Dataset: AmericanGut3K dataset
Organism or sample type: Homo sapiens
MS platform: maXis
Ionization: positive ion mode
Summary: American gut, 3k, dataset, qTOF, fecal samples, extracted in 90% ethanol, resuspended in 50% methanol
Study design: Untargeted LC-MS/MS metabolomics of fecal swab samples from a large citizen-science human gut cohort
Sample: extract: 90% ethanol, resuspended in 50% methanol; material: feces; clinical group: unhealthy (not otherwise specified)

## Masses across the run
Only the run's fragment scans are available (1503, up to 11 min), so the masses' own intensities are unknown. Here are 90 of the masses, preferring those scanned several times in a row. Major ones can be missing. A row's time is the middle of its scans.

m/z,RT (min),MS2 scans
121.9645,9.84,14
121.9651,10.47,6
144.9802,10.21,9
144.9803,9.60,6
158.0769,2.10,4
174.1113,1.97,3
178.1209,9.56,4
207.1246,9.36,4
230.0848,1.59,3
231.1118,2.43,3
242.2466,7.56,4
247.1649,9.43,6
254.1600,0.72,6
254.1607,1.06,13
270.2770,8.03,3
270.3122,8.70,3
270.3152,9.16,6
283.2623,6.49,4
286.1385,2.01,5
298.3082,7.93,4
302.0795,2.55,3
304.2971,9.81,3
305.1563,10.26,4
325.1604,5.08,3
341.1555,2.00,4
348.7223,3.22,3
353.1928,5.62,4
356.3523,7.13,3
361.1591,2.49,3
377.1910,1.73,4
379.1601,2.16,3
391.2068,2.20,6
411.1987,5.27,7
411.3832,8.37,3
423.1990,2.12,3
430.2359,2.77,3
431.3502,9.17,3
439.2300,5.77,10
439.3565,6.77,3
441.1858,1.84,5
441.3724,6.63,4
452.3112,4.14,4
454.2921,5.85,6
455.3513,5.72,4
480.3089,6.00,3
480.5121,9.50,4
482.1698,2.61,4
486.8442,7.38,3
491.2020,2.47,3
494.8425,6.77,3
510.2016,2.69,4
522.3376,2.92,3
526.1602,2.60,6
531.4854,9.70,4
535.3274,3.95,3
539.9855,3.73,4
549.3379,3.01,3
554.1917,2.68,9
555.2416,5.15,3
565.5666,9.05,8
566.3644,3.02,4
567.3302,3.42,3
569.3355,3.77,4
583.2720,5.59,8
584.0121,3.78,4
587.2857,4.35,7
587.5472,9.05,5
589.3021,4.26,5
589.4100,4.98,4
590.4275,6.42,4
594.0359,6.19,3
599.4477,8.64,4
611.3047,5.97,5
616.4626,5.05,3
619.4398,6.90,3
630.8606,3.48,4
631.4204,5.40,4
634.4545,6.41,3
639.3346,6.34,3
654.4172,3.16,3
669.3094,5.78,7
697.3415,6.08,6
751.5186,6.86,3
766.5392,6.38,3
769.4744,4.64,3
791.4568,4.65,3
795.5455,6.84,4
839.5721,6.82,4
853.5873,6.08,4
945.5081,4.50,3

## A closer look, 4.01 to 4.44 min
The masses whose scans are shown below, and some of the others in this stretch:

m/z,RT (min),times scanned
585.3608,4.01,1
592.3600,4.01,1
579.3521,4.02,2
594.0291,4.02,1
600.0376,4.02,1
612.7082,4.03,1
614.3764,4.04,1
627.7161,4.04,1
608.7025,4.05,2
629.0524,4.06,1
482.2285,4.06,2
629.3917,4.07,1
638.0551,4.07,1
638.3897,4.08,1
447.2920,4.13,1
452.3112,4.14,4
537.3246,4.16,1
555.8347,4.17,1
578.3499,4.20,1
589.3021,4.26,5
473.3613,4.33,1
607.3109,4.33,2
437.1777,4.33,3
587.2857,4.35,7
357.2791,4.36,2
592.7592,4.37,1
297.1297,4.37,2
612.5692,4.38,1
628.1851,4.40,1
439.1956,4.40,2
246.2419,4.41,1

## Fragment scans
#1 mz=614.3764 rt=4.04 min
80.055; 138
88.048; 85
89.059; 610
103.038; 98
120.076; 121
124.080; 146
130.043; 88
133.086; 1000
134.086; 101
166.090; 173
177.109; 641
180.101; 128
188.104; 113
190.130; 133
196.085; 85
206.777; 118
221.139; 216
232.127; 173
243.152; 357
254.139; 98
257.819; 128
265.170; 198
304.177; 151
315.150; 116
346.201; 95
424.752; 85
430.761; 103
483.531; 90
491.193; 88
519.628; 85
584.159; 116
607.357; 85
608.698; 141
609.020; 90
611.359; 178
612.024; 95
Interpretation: Tentative composition C28H56NO13+. A better scan would help confirm this.

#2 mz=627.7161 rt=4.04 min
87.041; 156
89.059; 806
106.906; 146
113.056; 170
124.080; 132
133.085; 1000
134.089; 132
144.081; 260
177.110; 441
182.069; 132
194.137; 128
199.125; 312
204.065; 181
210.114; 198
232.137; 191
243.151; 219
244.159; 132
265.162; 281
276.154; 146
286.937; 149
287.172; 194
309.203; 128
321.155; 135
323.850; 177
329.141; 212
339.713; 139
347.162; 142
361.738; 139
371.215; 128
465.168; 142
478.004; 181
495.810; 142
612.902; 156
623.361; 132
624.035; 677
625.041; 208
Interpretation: Low-mass fragments fit 144.081 C10H10N+, 89.059 C4H9O2+.

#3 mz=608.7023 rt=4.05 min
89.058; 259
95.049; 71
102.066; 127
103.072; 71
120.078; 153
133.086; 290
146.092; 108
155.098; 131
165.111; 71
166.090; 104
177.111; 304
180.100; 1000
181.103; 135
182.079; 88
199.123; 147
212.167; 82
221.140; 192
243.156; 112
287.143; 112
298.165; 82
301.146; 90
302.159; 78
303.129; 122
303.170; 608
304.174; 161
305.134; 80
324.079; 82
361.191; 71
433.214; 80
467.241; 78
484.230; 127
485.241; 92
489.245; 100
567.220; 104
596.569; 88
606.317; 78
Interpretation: Low-mass fragments fit 133.086 C6H13O3+, 95.049 C6H7O+.

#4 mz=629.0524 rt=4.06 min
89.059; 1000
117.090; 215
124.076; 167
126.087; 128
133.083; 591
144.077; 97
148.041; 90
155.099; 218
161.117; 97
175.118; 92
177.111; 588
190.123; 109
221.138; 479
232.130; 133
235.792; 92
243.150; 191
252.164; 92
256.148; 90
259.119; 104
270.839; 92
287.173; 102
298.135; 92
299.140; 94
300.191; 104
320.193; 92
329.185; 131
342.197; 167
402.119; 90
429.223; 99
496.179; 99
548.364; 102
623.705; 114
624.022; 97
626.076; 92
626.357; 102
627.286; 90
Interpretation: Low-mass fragments fit 124.076 C7H10NO+, 89.059 C4H9O2+.

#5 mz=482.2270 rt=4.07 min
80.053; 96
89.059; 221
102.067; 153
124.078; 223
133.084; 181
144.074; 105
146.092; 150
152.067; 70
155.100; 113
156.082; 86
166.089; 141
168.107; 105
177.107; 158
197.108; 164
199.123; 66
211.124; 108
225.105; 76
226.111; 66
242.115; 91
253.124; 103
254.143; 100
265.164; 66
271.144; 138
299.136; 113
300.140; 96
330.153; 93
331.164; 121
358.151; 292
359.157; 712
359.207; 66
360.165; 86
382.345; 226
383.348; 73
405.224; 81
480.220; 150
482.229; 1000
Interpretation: Tentative composition C26H32N3O6+. A better scan would help confirm this. (p = 0.71).
Peak formulas, by exact mass:
  102.067: C3H8N3O+
  146.092: C5H12N3O2+
  152.067: C3H10N3O4+
  197.108: C13H13N2+
  199.123: C13H15N2+
  242.115: C12H18O5+•
  265.164: C12H25O6+
  271.144: C16H19N2O2+
  299.136: C14H21NO6+•
  331.164: C18H23N2O4+
  358.151: C19H22N2O5+•
  359.157: C19H23N2O5+
  482.229: precursor

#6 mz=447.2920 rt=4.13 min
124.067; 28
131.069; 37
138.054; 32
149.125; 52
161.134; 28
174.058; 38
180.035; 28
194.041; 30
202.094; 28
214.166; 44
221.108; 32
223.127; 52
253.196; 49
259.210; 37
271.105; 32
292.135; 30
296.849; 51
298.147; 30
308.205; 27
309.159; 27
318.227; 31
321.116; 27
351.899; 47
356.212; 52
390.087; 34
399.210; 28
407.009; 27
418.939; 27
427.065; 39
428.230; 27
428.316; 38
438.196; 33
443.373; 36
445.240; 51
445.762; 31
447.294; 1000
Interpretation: Tentative composition C21H44NaO8+. This ion alone may not settle the call.

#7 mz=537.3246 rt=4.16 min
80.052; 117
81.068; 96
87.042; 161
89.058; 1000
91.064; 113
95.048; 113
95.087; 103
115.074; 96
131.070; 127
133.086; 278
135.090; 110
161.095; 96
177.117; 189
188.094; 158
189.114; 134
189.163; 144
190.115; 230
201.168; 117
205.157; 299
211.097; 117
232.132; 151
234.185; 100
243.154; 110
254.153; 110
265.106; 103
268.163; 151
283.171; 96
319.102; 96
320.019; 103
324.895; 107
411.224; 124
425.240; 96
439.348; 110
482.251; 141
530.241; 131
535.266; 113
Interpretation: Precursor loses H3PO4 to 439.348. Low-mass fragments fit 133.086 C6H13O3+.

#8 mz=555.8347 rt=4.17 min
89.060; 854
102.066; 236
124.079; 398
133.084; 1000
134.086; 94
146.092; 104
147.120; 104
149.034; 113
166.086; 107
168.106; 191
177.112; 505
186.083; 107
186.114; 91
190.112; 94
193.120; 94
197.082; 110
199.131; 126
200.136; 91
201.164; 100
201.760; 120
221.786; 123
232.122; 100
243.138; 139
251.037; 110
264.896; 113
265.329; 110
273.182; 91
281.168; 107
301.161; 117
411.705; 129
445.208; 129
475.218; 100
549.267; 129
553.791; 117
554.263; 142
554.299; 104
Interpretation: Low-mass fragments fit 102.066 C3H8N3O+, 89.060 C4H9O2+.

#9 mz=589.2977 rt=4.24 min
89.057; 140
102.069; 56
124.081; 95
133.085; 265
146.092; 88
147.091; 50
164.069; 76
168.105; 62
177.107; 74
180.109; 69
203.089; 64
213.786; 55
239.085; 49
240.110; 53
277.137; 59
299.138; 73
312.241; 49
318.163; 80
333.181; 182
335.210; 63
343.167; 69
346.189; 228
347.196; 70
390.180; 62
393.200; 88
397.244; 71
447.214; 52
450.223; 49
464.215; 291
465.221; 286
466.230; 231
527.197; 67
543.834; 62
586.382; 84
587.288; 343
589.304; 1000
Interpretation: Ion C33H41N4O6+, likely [M+H]+ of C33H40N4O6; structure open. A better scan would help confirm this. (p = 0.72).
Chance of each structure for C33H40N4O6 [M+H]+:
  C=CC1=C(C)C(CC2=NC(=Cc3[nH]c(CC4NC(=O)C(C)=C4CC)c(C)c3CCC(=O)O)C(CCC(=O)O)=C2C)NC1=O 0.27
  CCC1=C(C)C(C=c2[nH]c(=Cc3[nH]c(CC4NC(=O)C(C)=C4CC)c(C)c3CCC(=O)O)c(CCC(=O)O)c2C)=NC1=O 0.04
  CCC1=C(C)C(=O)N=C1C=c1[nH]c(=Cc2[nH]c(CC3NC(=O)C(CC)=C3C)c(C)c2CCC(=O)O)c(CCC(=O)O)c1C 0.03
  not listed 0.66
Peak formulas, by exact mass:
  146.092: C5H12N3O2+
  147.091: C9H11N2+
  164.069: C7H8N4O+•
  239.085: C19H11+
  240.110: C11H16N2O4+•
  277.137: C11H21N2O6+
  299.138: C17H19N2O3+
  312.241: C20H30N3+
  318.163: C13H24N3O6+
  333.181: C18H25N2O4+
  335.210: C22H27N2O+
  347.196: C19H27N2O4+
  390.180: C23H24N3O3+
  393.200: C20H29N2O6+
  397.244: C19H33N4O5+
  447.214: C28H31O5+
  450.223: C25H30N4O4+•
  464.215: C26H30N3O5+
  466.230: C26H32N3O5+
  589.304: precursor

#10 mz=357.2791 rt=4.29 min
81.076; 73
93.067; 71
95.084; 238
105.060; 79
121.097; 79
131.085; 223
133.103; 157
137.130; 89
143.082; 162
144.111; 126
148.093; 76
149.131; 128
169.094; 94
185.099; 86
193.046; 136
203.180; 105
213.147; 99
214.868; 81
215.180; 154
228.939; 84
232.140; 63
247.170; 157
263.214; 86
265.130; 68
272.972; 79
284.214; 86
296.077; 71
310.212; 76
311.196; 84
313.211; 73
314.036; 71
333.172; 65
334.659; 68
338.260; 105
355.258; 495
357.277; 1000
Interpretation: Tentative composition C24H37O2+.

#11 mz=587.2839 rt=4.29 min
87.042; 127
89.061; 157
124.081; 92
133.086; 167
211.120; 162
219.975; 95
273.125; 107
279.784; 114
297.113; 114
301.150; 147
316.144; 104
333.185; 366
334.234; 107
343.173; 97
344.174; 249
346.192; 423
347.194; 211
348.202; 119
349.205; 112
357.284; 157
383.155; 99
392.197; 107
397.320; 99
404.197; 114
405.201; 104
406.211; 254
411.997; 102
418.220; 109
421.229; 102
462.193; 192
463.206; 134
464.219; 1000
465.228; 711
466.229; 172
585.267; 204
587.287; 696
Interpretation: Ion C33H39N4O6+, likely [M+H]+ of C33H38N4O6; structure open. (p = 0.90).
Chance of each structure for C33H38N4O6 [M+H]+:
  C=CC1=C(C)C(Cc2[nH]c(C=c3[nH]c(=CC4=NC(=O)C(C)C4=CC)c(C)c3CCC(=O)O)c(CCC(=O)O)c2C)NC1=O 0.46
  not listed 0.54
Peak formulas, by exact mass:
  211.120: C11H17NO3+•
  273.125: C15H17N2O3+
  301.150: C12H21N4O5+
  316.144: C20H18N3O+
  333.185: C23H25O2+
  344.174: C22H22N3O+
  348.202: C19H28N2O4+•
  349.205: C23H27NO2+•
  392.197: C23H26N3O3+
  405.201: C21H29N2O6+
  406.211: C24H28N3O3+
  418.220: C23H32NO6+
  421.229: C29H29N2O+
  463.206: C26H29N3O5+•
  587.287: precursor

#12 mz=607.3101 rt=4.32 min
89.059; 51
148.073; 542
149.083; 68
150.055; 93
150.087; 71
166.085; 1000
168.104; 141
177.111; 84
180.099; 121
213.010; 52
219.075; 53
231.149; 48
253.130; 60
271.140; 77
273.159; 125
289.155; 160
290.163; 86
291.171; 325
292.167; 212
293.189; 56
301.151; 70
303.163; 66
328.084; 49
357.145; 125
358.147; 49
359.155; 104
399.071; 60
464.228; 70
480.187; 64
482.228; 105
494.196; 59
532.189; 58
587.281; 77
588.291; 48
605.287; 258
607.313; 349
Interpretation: Tentative composition C33H43N4O7+. A better scan would help confirm this. (p = 0.74).
Peak formulas, by exact mass:
  150.055: C8H8NO2+
  150.087: C4H12N3O3+
  166.085: C9H12NO2+
  219.075: C11H11N2O3+
  231.149: C14H19N2O+
  253.130: C11H17N4O3+
  271.140: C11H19N4O4+
  273.159: C16H21N2O2+
  289.155: C16H21N2O3+
  290.163: C19H20N3+
  291.171: C16H23N2O3+
  293.189: C21H25O+
  301.151: C12H21N4O5+
  357.145: C19H21N2O5+
  359.155: C14H23N4O7+
  482.228: C26H32N3O6+
  607.313: precursor

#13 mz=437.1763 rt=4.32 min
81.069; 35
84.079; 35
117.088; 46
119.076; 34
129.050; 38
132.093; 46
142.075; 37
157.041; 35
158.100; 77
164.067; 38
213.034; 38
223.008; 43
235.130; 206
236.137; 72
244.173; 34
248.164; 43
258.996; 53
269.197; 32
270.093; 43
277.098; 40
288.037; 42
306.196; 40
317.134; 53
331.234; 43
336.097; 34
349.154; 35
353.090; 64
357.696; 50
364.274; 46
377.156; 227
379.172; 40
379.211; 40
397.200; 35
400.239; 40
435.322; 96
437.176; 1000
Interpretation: Precursor loses C2H4O2 to 377.156. Low-mass fragments fit 81.069 C6H9+.

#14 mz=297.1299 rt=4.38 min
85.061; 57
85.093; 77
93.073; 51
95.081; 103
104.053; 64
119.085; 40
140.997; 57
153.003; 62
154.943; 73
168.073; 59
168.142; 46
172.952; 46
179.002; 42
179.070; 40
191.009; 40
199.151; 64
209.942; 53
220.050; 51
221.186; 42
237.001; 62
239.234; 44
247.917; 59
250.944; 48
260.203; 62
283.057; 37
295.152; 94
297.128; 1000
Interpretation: Tentative composition C13H22NaO6+. A better scan would help confirm this.

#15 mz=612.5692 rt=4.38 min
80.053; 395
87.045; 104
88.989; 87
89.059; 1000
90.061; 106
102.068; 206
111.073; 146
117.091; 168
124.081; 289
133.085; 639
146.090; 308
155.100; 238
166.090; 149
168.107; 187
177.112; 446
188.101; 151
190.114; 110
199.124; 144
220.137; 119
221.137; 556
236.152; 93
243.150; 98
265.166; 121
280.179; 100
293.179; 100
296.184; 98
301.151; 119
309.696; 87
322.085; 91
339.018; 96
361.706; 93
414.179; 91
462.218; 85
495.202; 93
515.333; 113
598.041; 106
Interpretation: Low-mass fragments fit 89.059 C4H9O2+, 87.045 C4H7O2+.

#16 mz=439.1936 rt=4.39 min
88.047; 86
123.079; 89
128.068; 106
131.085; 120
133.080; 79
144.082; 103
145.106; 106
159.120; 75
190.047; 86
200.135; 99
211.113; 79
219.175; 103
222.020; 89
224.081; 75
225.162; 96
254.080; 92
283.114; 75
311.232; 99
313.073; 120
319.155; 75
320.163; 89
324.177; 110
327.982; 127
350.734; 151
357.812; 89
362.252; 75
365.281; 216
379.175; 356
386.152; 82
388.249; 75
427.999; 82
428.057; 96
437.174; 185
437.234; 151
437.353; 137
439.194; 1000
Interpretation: Tentative composition C20H32NaO9+. A better scan would help confirm this.

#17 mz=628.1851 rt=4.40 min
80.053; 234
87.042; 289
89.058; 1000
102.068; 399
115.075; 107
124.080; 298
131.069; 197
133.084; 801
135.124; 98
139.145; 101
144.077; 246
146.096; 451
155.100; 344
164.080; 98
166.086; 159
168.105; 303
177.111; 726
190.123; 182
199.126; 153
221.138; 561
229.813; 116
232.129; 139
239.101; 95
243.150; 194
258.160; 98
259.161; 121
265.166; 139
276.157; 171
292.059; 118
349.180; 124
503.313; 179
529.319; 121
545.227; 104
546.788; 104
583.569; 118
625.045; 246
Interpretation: Tentative composition C27H34NO16+. (p = 0.80).
Peak formulas, by exact mass:
  89.058: C4H9O2+
  115.075: C6H11O2+
  146.096: C10H12N+
  166.086: C9H12NO2+
  190.123: C12H16NO+
  221.138: C10H21O5+
  265.166: C12H25O6+
  292.059: C17H10NO4+
  349.180: C23H25O3+

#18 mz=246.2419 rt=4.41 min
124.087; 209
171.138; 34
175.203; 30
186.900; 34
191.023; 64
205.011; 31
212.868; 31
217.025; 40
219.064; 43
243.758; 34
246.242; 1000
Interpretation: The ion is C14H32NO2+. A better scan would help confirm this.

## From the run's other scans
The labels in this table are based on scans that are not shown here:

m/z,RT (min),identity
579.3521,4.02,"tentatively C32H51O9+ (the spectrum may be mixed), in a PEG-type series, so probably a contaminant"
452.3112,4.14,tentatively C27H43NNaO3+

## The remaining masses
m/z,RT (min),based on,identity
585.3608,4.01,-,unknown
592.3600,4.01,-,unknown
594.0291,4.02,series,"likely an ethoxylated polymer, one of a series 44.026 Da apart in neutral mass"
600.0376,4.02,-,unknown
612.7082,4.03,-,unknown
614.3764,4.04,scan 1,tentatively C28H56NO13+
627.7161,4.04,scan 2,unknown
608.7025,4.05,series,"likely an ethoxylated polymer, one of a series 44.026 Da apart in neutral mass"
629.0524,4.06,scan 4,unknown
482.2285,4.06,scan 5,tentatively C26H32N3O6+
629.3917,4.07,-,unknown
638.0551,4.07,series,"likely an ethoxylated polymer, one of a series 44.026 Da apart in neutral mass"
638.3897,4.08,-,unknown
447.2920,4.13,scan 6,tentatively C21H44NaO8+
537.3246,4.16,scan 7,unknown
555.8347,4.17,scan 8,unknown
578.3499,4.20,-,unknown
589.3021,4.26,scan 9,probably C33H40N4O6 [M+H]+
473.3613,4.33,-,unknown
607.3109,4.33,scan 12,tentatively C33H43N4O7+
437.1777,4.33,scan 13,unknown
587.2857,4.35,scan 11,probably C33H38N4O6 [M+H]+
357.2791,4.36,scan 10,tentatively C24H37O2+
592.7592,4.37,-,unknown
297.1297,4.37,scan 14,tentatively C13H22NaO6+
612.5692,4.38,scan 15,unknown
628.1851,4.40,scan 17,tentatively C27H34NO16+
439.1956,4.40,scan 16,tentatively C20H32NaO9+
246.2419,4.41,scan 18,probably C14H32NO2+